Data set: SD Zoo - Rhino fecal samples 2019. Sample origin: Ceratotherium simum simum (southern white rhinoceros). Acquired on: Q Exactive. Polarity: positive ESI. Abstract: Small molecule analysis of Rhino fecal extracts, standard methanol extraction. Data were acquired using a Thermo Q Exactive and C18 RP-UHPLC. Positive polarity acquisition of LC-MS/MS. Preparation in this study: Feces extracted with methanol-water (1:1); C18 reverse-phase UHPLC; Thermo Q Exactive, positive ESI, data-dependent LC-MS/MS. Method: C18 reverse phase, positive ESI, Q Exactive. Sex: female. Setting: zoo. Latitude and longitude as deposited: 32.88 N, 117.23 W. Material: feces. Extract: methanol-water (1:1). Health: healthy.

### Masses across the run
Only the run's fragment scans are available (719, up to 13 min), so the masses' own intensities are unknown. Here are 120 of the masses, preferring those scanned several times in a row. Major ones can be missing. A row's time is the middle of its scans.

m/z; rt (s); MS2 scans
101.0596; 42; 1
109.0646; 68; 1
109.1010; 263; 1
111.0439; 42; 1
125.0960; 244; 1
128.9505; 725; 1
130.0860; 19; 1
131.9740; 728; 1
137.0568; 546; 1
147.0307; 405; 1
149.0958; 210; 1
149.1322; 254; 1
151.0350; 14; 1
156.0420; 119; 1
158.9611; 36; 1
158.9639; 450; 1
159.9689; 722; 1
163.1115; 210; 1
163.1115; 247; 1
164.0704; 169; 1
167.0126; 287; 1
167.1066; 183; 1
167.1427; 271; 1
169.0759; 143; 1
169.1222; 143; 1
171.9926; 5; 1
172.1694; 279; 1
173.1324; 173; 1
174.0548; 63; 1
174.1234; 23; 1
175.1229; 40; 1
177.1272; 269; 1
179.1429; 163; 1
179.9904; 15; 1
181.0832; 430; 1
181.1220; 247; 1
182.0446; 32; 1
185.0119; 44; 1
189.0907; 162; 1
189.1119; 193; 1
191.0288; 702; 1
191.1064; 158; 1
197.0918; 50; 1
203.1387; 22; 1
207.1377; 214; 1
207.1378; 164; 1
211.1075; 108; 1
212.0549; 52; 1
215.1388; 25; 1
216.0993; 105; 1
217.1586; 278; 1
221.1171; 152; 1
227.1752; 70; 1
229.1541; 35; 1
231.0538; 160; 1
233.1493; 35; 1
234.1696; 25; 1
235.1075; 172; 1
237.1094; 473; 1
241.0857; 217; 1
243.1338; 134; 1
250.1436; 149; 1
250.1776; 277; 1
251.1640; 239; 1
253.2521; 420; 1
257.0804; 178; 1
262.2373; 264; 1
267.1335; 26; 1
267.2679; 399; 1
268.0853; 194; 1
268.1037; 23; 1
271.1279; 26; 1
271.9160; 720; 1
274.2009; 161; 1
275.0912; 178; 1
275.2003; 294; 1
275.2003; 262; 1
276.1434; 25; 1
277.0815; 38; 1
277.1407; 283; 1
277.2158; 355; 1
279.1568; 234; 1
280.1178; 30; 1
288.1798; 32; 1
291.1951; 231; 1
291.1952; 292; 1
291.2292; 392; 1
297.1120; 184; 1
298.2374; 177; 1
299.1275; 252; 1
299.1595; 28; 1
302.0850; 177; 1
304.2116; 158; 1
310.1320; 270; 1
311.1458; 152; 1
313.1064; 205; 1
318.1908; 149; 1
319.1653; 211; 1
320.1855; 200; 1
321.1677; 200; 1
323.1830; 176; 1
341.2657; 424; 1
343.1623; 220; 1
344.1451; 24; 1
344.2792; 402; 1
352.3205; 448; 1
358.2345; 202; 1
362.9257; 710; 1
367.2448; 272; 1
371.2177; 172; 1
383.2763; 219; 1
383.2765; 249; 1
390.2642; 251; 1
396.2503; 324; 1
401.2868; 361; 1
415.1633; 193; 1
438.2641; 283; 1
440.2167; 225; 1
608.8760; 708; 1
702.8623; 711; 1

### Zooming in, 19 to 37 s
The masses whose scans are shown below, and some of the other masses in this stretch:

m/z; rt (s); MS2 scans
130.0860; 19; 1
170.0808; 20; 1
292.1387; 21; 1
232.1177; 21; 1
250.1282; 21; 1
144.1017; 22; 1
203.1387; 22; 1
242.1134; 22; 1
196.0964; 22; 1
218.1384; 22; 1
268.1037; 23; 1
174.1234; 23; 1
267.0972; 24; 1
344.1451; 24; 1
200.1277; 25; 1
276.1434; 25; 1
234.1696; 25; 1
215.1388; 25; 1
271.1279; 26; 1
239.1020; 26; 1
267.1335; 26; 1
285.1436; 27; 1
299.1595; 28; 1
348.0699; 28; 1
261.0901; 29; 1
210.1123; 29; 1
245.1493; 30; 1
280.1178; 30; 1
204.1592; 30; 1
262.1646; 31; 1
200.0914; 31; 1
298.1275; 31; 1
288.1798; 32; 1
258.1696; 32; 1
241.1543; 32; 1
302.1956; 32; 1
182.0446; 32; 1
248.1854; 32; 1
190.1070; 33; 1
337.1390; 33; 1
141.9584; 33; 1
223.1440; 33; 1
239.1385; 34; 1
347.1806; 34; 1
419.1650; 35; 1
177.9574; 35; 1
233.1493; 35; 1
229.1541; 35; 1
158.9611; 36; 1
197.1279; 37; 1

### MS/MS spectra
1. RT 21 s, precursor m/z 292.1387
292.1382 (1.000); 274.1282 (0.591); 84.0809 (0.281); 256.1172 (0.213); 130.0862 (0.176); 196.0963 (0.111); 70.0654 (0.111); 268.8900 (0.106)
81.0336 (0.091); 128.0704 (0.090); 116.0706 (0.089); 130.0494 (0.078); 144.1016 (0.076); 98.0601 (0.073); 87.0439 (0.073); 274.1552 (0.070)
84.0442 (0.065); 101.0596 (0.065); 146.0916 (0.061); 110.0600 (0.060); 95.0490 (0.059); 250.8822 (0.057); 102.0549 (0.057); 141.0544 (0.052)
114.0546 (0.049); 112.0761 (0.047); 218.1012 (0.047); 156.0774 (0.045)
Ion formula C12H22NO7+; adduct and structure open.
Assigned peaks: 292.1382 C12H22NO7+ (precursor); 274.1282 C12H20NO6+ (H2O lost); 256.1172 C12H18NO5+ (2 H2O lost); 218.1012 C9H16NO5+ (C3H6O2 lost); 196.0963 C10H14NO3+; 144.1016 C7H14NO2+; 141.0544 C7H9O3+; 130.0862 C6H12NO2+; 130.0494 C5H8NO3+; 128.0704 C6H10NO2+; 116.0706 C5H10NO2+; 114.0546 C5H8NO2+; 112.0761 C6H10NO+; 110.0600 C6H8NO+; 102.0549 C4H8NO2+; 101.0596 C5H9O2+; 98.0601 C5H8NO+; 95.0490 C6H7O+; 87.0439 C4H7O2+; 84.0809 C5H10N+; 84.0442 C4H6NO+; 81.0336 C5H5O+; 70.0654 C4H8N+

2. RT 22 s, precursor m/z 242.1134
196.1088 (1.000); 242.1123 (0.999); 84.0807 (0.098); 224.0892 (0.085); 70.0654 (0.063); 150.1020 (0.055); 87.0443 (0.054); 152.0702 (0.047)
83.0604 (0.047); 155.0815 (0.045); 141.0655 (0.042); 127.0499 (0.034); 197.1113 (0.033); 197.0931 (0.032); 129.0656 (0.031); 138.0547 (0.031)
Ion C10H16N3O4+, likely [M+H]+ of C10H15N3O4; structure open.
Ranked candidates for C10H15N3O4 [M+H]+: 6% CCC(NC(Cc1cnc[nH]1)C(=O)O)C(=O)O; 3% 2-imino-3-methylene-5-(carboxy-threoninyl)pyrrolidine, C=C1CC(C(=O)NC(C(=O)O)C(C)O)NC1=N; 3% NC1CCC(=O)N2CCCC(C(=O)O)N2C1=O; 88% not listed
Assigned peaks: 242.1123 C10H16N3O4+ (precursor); 196.1088 C9H14N3O2+ (CH2O2 lost); 155.0815 C7H11N2O2+ (C3H5NO2 lost); 152.0702 C8H10NO2+ (C2H6N2O2 lost); 150.1020 C8H12N3+ (C2H4O4 lost); 141.0655 C6H9N2O2+; 87.0443 C4H7O2+; 84.0807 C5H10N+; 83.0604 C4H7N2+; 70.0654 C4H8N+

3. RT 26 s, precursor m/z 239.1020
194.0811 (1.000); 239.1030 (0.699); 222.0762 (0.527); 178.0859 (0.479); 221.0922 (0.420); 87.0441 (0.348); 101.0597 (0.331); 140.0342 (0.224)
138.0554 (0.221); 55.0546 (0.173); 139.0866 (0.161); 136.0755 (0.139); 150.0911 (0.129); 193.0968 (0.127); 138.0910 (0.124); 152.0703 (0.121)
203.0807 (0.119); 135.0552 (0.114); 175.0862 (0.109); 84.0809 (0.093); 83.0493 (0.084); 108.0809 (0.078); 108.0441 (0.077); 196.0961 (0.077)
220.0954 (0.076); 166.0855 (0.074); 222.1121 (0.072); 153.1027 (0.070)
Ion formula C11H15N2O4+; adduct and structure open.
Assigned peaks: 239.1030 C11H15N2O4+ (precursor); 222.0762 C11H12NO4+ (NH3 lost); 221.0922 C11H13N2O3+ (H2O lost); 203.0807 C11H11N2O2+ (2 H2O lost); 196.0961 C10H14NO3+ (HNCO lost); 194.0811 C10H12NO3+ (CH3NO lost); 193.0968 C10H13N2O2+ (CH2O2 lost); 178.0859 C10H12NO2+ (CH3NO2 lost); 175.0862 C10H11N2O+ (CH2O2 + H2O lost); 166.0855 C9H12NO2+ (C2H3NO2 lost); 153.1027 C8H13N2O+ (C3H2O3 lost); 152.0703 C8H10NO2+ (C3H5NO2 lost); 150.0911 C9H12NO+ (C2H3NO3 lost); 140.0342 C6H6NO3+ (C5H9NO lost); 139.0866 C7H11N2O+; 138.0910 C8H12NO+; 138.0554 C7H8NO2+; 136.0755 C8H10NO+; 135.0552 C7H7N2O+; 108.0809 C7H10N+; 108.0441 C6H6NO+; 101.0597 C5H9O2+; 87.0441 C4H7O2+; 84.0809 C5H10N+; 83.0493 C5H7O+; 55.0546 C4H7+

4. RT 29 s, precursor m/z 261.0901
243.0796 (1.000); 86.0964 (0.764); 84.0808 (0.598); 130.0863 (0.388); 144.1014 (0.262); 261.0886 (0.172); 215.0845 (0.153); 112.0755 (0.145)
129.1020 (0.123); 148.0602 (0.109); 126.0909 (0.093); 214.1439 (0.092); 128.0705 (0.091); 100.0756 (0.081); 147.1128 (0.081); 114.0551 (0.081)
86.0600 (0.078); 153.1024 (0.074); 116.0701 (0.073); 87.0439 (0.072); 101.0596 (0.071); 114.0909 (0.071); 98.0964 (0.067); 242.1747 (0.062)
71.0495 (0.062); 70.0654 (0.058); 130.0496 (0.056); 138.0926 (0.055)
Ion C10H17N2O4S+, likely [M+H]+ of C10H16N2O4S; structure open.
Ranked candidates for C10H16N2O4S [M+H]+: 50% Biotin sulfoxide, O=C(O)CCCCC1C2NC(=O)NC2C[S+]1[O-]; 4% O=C(O)CCCCC1SC(O)C2NC(=O)NC12; 3% O=C(O)CCCCC1SCC2(O)NC(=O)NC12; 3% O=C(O)CSCC(=O)NC1CCCCNC1=O; 40% not listed
Assigned peaks: 261.0886 C10H17N2O4S+ (precursor); 243.0796 C10H15N2O3S+ (H2O lost); 215.0845 C9H15N2O2S+ (CH2O2 lost); 153.1024 C8H13N2O+; 148.0602 C5H10NO4+; 147.1128 C6H15N2O2+; 144.1014 C7H14NO2+; 130.0863 C6H12NO2+; 130.0496 C5H8NO3+; 129.1020 C6H13N2O+; 128.0705 C6H10NO2+; 126.0909 C7H12NO+; 116.0701 C5H10NO2+; 114.0909 C6H12NO+; 114.0551 C5H8NO2+; 112.0755 C6H10NO+; 101.0596 C5H9O2+; 100.0756 C5H10NO+; 98.0964 C6H12N+; 87.0439 C4H7O2+; 86.0964 C5H12N+; 86.0600 C4H8NO+; 84.0808 C5H10N+; 71.0495 C4H7O+; 70.0654 C4H8N+

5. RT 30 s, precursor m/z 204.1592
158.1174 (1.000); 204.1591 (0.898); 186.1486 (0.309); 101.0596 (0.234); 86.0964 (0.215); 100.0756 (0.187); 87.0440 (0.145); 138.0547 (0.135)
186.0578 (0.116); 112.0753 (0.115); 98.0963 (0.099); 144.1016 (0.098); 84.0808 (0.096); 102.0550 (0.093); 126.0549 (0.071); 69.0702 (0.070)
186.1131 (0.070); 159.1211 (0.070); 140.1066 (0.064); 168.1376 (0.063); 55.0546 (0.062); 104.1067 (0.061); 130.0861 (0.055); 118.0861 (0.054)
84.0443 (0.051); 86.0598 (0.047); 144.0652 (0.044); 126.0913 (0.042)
Ion C10H22NO3+, likely [M+H]+ of C10H21NO3; structure open.
Assigned peaks: 204.1591 C10H22NO3+ (precursor); 186.1486 C10H20NO2+ (H2O lost); 168.1376 C10H18NO+ (2 H2O lost); 158.1174 C8H16NO2+ (C2H6O lost); 144.1016 C7H14NO2+ (C3H8O lost); 140.1066 C8H14NO+; 130.0861 C6H12NO2+ (C4H10O lost); 126.0913 C7H12NO+; 118.0861 C5H12NO2+ (C5H10O lost); 112.0753 C6H10NO+; 104.1067 C5H14NO+; 102.0550 C4H8NO2+; 101.0596 C5H9O2+; 100.0756 C5H10NO+; 98.0963 C6H12N+; 87.0440 C4H7O2+; 86.0964 C5H12N+; 86.0598 C4H8NO+; 84.0808 C5H10N+; 84.0443 C4H6NO+; 69.0702 C5H9+; 55.0546 C4H7+

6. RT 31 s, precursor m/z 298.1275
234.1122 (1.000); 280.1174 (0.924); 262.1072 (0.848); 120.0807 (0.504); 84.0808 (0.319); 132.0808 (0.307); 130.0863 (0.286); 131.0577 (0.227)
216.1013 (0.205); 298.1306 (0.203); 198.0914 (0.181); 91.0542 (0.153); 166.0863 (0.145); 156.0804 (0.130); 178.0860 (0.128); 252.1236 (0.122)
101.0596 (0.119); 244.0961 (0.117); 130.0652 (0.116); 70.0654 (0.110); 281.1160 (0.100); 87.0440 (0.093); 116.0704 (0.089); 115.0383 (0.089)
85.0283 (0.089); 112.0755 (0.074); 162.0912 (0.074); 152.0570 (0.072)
Ion C14H20NO6+, likely [M+H]+ of C14H19NO6; structure open. Class: Carboxylic acids and derivatives.
Ranked candidates for C14H19NO6 [M+H]+: 24% O=C(O)C(Cc1ccccc1)NCC1(O)OCC(O)C1O; 19% O=C(O)C(Cc1ccccc1)NCC(=O)C(O)C(O)CO; 57% not listed
Assigned peaks: 298.1306 C14H20NO6+ (precursor); 280.1174 C14H18NO5+ (H2O lost); 262.1072 C14H16NO4+ (2 H2O lost); 252.1236 C13H18NO4+ (CH2O2 lost); 244.0961 C14H14NO3+ (3 H2O lost); 234.1122 C13H16NO3+ (CH2O2 + H2O lost); 216.1013 C13H14NO2+; 198.0914 C13H12NO+; 178.0860 C10H12NO2+; 166.0863 C9H12NO2+; 162.0912 C10H12NO+; 156.0804 C11H10N+; 132.0808 C9H10N+; 130.0863 C6H12NO2+; 130.0652 C9H8N+; 120.0807 C8H10N+; 116.0704 C5H10NO2+; 115.0383 C5H7O3+; 112.0755 C6H10NO+; 101.0596 C5H9O2+; 91.0542 C7H7+; 87.0440 C4H7O2+; 85.0283 C4H5O2+; 84.0808 C5H10N+; 70.0654 C4H8N+

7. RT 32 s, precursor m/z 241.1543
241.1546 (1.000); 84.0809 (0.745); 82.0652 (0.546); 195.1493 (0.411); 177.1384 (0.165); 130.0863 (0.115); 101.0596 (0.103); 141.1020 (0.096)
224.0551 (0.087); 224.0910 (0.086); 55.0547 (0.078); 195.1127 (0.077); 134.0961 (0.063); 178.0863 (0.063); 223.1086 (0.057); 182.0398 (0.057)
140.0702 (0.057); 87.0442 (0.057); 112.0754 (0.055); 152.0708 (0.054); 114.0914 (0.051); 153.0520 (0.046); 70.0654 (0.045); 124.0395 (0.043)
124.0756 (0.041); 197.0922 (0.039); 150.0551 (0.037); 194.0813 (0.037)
Ion C12H21N2O3+, likely [M+H]+ of C12H20N2O3; structure open.
Assigned peaks: 241.1546 C12H21N2O3+ (precursor); 197.0922 C9H13N2O3+ (C3H8 lost); 195.1493 C11H19N2O+ (CH2O2 lost); 195.1127 C10H15N2O2+ (C2H6O lost); 178.0863 C10H12NO2+; 177.1384 C11H17N2+ (CH2O2 + H2O lost); 152.0708 C8H10NO2+ (C4H11NO lost); 141.1020 C7H13N2O+; 140.0702 C7H10NO2+; 134.0961 C9H12N+; 130.0863 C6H12NO2+; 124.0756 C7H10NO+; 124.0395 C6H6NO2+; 114.0914 C6H12NO+; 112.0754 C6H10NO+; 101.0596 C5H9O2+; 87.0442 C4H7O2+; 84.0809 C5H10N+; 82.0652 C5H8N+; 70.0654 C4H8N+; 55.0547 C4H7+

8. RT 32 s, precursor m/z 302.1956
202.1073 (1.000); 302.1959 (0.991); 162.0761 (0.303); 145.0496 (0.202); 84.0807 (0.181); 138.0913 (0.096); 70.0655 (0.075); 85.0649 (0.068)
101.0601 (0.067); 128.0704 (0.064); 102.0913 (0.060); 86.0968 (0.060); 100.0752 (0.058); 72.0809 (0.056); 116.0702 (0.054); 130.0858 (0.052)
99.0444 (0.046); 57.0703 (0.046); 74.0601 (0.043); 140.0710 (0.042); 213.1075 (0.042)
[M+H]+ of C15H27NO5, probably CC1(C)CC(O)CC(C)(C)N1CCOC(=O)CCC(=O)O.
Ranked candidates for C15H27NO5 [M+H]+: 70% CC1(C)CC(O)CC(C)(C)N1CCOC(=O)CCC(=O)O; 30% not listed
Assigned peaks: 302.1959 C15H28NO5+ (precursor); 202.1073 C9H16NO4+; 162.0761 C6H12NO4+; 145.0496 C6H9O4+ from *CCOC(=O)CCC(=O)O; 140.0710 C7H10NO2+; 138.0913 C8H12NO+; 130.0858 C6H12NO2+; 128.0704 C6H10NO2+; 116.0702 C5H10NO2+; 102.0913 C5H12NO+; 101.0601 C5H9O2+; 100.0752 C5H10NO+; 99.0444 C5H7O2+; 86.0968 C5H12N+; 85.0649 C5H9O+; 84.0807 C5H10N+ tetrahydropyridinium (piperidine type); 74.0601 C3H8NO+; 72.0809 C4H10N+; 70.0655 C4H8N+; 57.0703 C4H9+

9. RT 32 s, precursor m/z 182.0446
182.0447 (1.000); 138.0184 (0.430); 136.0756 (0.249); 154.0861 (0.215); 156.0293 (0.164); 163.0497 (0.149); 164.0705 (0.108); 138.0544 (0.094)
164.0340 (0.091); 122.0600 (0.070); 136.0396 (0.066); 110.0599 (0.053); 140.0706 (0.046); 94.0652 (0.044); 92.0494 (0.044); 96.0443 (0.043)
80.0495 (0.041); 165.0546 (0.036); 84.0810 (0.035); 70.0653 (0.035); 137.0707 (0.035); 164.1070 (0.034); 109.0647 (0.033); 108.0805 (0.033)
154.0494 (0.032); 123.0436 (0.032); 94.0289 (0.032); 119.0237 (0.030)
Best ion formula, uncertain: C8H8NO4+.
Assigned peaks: 182.0447 C8H8NO4+ (precursor); 164.0340 C8H6NO3+ (H2O lost); 156.0293 C6H6NO4+ (C2H2 lost); 154.0494 C7H8NO3+ (CO lost); 138.0544 C7H8NO2+ (CO2 lost); 138.0184 C6H4NO3+ (C2H4O lost); 136.0396 C7H6NO2+ (CH2O2 lost); 123.0436 C7H7O2+ (CHNO2 lost); 110.0599 C6H8NO+ (C2O3 lost); 96.0443 C5H6NO+ (C3H2O3 lost); 94.0652 C6H8N+ (C2O4 lost); 94.0289 C5H4NO+ (C3H4O3 lost); 92.0494 C6H6N+ (C2H2O4 lost); 80.0495 C5H6N+

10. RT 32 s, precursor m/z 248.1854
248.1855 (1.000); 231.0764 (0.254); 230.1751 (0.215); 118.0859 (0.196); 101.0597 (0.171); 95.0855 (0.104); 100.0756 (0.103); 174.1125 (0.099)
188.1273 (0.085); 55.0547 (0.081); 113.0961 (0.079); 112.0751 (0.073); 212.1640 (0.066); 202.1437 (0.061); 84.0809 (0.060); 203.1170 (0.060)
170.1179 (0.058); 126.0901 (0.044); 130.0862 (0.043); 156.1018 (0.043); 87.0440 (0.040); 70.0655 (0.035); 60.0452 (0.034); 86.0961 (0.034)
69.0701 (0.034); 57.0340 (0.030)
Ion formula C12H26NO4+; adduct and structure open.
Assigned peaks: 248.1855 C12H26NO4+ (precursor); 230.1751 C12H24NO3+ (H2O lost); 212.1640 C12H22NO2+ (2 H2O lost); 202.1437 C10H20NO3+ (C2H6O lost); 188.1273 C9H18NO3+ (C3H8O lost); 174.1125 C8H16NO3+ (C4H10O lost); 170.1179 C9H16NO2+; 130.0862 C6H12NO2+; 118.0859 C5H12NO2+; 113.0961 C7H13O+; 112.0751 C6H10NO+; 101.0597 C5H9O2+; 100.0756 C5H10NO+; 95.0855 C7H11+; 87.0440 C4H7O2+; 86.0961 C5H12N+; 84.0809 C5H10N+; 70.0655 C4H8N+; 69.0701 C5H9+; 60.0452 C2H6NO+; 57.0340 C3H5O+; 55.0547 C4H7+

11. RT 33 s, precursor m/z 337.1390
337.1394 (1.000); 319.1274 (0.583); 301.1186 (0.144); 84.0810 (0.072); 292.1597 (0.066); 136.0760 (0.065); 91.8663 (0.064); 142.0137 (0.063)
Best ion formula, uncertain: C16H21N2O6+.

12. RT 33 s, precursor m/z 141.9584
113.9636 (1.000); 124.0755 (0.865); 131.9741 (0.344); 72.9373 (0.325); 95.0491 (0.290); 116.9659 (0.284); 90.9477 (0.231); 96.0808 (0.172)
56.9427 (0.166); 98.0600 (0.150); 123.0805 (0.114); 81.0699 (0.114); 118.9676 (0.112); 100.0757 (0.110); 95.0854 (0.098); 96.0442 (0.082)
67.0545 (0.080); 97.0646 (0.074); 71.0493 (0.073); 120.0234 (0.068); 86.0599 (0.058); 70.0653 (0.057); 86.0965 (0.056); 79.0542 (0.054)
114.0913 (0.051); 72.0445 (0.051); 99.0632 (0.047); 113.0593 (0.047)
Reads as iron adduct ion (FeC3H4NO2+).

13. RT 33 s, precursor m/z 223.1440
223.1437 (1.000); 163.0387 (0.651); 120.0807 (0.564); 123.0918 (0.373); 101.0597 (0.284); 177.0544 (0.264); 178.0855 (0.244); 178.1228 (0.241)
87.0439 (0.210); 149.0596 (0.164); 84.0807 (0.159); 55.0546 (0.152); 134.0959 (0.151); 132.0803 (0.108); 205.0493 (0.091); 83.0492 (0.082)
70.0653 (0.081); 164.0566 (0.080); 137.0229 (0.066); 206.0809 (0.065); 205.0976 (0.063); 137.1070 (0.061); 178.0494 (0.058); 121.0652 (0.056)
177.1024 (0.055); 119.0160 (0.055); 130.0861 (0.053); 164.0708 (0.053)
Best ion formula, uncertain: C12H19N2O2+.
Assigned peaks: 223.1437 C12H19N2O2+ (precursor); 178.1228 C11H16NO+ (CH3NO lost); 178.0855 C10H12NO2+ (C2H7N lost); 177.1024 C10H13N2O+ (C2H6O lost); 164.0708 C9H10NO2+ (C3H9N lost); 149.0596 C9H9O2+ (C3H10N2 lost); 137.1070 C8H13N2+ (C4H6O2 lost); 134.0959 C9H12N+ (C3H7NO2 lost); 132.0803 C9H10N+ (C3H9NO2 lost); 130.0861 C6H12NO2+ (C6H7N lost); 123.0918 C7H11N2+; 121.0652 C8H9O+; 120.0807 C8H10N+; 101.0597 C5H9O2+; 87.0439 C4H7O2+; 84.0807 C5H10N+; 83.0492 C5H7O+; 70.0653 C4H8N+; 55.0546 C4H7+

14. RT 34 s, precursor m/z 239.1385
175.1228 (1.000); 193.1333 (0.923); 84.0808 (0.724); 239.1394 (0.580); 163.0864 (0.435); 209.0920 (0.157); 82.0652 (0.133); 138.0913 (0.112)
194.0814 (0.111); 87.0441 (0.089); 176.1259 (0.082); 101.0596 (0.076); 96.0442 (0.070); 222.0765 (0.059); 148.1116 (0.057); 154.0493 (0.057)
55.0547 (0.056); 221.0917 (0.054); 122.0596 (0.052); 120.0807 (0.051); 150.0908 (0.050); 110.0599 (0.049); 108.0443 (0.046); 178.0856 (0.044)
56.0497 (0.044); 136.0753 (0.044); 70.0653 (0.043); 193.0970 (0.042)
Best ion formula, uncertain: C12H19N2O3+.
Assigned peaks: 239.1394 C12H19N2O3+ (precursor); 209.0920 C10H13N2O3+ (C2H6 lost); 194.0814 C10H12NO3+ (C2H7N lost); 193.1333 C11H17N2O+ (CH2O2 lost); 193.0970 C10H13N2O2+ (C2H6O lost); 178.0856 C10H12NO2+ (C2H7NO lost); 175.1228 C11H15N2+ (CH2O2 + H2O lost); 163.0864 C9H11N2O+ (C3H8O2 lost); 154.0493 C7H8NO3+ (C5H11N lost); 150.0908 C9H12NO+ (C3H7NO2 lost); 148.1116 C10H14N+ (C2H5NO3 lost); 138.0913 C8H12NO+; 136.0753 C8H10NO+; 122.0596 C7H8NO+; 120.0807 C8H10N+; 110.0599 C6H8NO+; 108.0443 C6H6NO+; 101.0596 C5H9O2+; 96.0442 C5H6NO+; 87.0441 C4H7O2+; 84.0808 C5H10N+; 82.0652 C5H8N+; 70.0653 C4H8N+; 56.0497 C3H6N+; 55.0547 C4H7+

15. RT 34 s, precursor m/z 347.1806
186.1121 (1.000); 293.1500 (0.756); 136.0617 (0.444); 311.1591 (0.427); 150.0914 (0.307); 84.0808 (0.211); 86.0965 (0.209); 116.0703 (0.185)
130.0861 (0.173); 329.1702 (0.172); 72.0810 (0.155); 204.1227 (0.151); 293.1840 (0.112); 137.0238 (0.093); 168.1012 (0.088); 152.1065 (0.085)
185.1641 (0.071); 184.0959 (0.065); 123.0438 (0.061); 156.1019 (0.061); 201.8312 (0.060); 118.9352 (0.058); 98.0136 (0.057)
Ion C15H27N2O7+, likely [M+H]+ of C15H26N2O7; structure open. Class: Carboxylic acids and derivatives.
Assigned peaks: 329.1702 C15H25N2O6+ (H2O lost); 311.1591 C15H23N2O5+ (2 H2O lost); 293.1500 C15H21N2O4+ (3 H2O lost); 204.1227 C9H18NO4+; 186.1121 C9H16NO3+; 185.1641 C10H21N2O+; 184.0959 C9H14NO3+; 168.1012 C9H14NO2+; 156.1019 C8H14NO2+; 152.1065 C9H14NO+; 150.0914 C9H12NO+; 137.0238 C7H5O3+; 130.0861 C6H12NO2+; 123.0438 C7H7O2+; 116.0703 C5H10NO2+; 86.0965 C5H12N+; 84.0808 C5H10N+; 72.0810 C4H10N+

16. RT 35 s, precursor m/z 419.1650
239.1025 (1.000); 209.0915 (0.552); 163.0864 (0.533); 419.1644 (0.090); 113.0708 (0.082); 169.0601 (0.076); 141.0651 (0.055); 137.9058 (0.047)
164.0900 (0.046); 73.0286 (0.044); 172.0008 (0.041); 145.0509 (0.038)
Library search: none. No confident formula. Precursor loses C6H12O6 to 239.1025. By mass alone: 113.0708 C5H9N2O+.

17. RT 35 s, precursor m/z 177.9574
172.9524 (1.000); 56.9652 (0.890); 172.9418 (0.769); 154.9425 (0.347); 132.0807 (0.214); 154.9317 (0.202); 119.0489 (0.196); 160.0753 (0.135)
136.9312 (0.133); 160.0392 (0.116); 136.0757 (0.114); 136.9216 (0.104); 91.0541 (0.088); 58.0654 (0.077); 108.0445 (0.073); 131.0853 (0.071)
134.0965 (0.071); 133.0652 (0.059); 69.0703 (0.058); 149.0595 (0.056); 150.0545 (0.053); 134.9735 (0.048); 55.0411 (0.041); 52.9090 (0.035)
Likely inorganic or metal-containing ion. This scan alone may not settle the call.

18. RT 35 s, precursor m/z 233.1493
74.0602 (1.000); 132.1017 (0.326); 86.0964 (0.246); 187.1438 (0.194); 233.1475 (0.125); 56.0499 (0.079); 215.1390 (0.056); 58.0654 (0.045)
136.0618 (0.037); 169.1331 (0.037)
Ion C10H21N2O4+, likely [M+H]+ of C10H20N2O4; structure open. Class: Carboxylic acids and derivatives.
Assigned peaks: 233.1475 C10H21N2O4+ (precursor); 215.1390 C10H19N2O3+ (H2O lost); 187.1438 C9H19N2O2+ (CH2O2 lost); 132.1017 C6H14NO2+; 86.0964 C5H12N+; 74.0602 C3H8NO+; 58.0654 C3H8N+; 56.0499 C3H6N+

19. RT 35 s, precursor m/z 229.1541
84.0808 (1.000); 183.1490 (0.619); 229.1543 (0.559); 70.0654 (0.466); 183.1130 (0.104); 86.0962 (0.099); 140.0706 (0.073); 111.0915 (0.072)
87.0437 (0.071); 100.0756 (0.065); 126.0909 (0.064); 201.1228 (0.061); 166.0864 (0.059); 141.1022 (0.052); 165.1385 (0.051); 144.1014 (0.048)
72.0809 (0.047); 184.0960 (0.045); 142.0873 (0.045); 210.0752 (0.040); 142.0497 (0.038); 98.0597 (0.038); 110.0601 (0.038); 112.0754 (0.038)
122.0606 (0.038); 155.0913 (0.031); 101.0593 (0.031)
Ion C11H21N2O3+, likely [M+H]+ of C11H20N2O3; structure open. Class: Carboxylic acids and derivatives.
Assigned peaks: 229.1543 C11H21N2O3+ (precursor); 201.1228 C9H17N2O3+ (C2H4 lost); 184.0960 C9H14NO3+ (C2H7N lost); 183.1490 C10H19N2O+ (CH2O2 lost); 183.1130 C9H15N2O2+ (C2H6O lost); 166.0864 C9H12NO2+; 165.1385 C10H17N2+ (CH2O2 + H2O lost); 144.1014 C7H14NO2+ (C4H7NO lost); 141.1022 C7H13N2O+ (C4H8O2 lost); 140.0706 C7H10NO2+ (C4H11NO lost); 126.0909 C7H12NO+; 111.0915 C6H11N2+; 100.0756 C5H10NO+; 87.0437 C4H7O2+; 86.0962 C5H12N+; 84.0808 C5H10N+; 72.0809 C4H10N+; 70.0654 C4H8N+

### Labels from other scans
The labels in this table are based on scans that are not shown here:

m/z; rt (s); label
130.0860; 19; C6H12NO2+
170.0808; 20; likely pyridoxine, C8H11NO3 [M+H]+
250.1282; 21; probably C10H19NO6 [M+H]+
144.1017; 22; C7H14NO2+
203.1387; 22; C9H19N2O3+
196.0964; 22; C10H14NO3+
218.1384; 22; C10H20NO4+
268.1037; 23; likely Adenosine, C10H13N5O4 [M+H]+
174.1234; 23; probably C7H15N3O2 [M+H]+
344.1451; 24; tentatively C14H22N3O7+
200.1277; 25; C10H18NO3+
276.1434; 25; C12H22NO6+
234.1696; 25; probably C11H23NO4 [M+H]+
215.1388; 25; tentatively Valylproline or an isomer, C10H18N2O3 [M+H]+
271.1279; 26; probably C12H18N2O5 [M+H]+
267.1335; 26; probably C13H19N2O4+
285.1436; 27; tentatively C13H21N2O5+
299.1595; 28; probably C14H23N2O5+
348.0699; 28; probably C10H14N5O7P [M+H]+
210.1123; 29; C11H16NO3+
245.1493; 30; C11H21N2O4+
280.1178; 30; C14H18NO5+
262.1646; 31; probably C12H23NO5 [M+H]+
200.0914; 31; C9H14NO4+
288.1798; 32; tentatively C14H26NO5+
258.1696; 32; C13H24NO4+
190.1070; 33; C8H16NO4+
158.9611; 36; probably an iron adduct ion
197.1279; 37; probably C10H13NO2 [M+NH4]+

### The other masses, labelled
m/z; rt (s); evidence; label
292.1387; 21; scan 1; C12H22NO7+
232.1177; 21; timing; probably [M+H-H2O]+ of the molecule that gives 250.1282 (C10H19NO6)
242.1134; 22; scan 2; probably C10H15N3O4 [M+H]+
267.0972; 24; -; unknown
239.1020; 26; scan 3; C11H15N2O4+
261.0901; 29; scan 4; probably C10H16N2O4S [M+H]+
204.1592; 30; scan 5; probably C10H21NO3 [M+H]+
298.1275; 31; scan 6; probably C14H19NO6 [M+H]+
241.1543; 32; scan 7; probably C12H20N2O3 [M+H]+
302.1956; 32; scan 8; likely CC1(C)CC(O)CC(C)(C)N1CCOC(=O)CCC(=O)O, C15H27NO5 [M+H]+, usually a lab contaminant
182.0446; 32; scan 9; tentatively C8H8NO4+
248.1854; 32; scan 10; C12H26NO4+
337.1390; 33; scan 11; tentatively C16H21N2O6+
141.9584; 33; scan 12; probably an iron adduct ion
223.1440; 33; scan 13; tentatively C12H19N2O2+
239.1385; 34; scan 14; tentatively C12H19N2O3+
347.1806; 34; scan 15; probably C15H26N2O7 [M+H]+
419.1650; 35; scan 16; unknown
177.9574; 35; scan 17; probably an inorganic or metal-containing ion
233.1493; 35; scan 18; probably C10H20N2O4 [M+H]+
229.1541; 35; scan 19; probably C11H20N2O3 [M+H]+

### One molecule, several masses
- At 21 s, 2 masses probably come from one molecule, C10H19NO6: 250.1282 [M+H]+ and 232.1177 [M+H-H2O]+.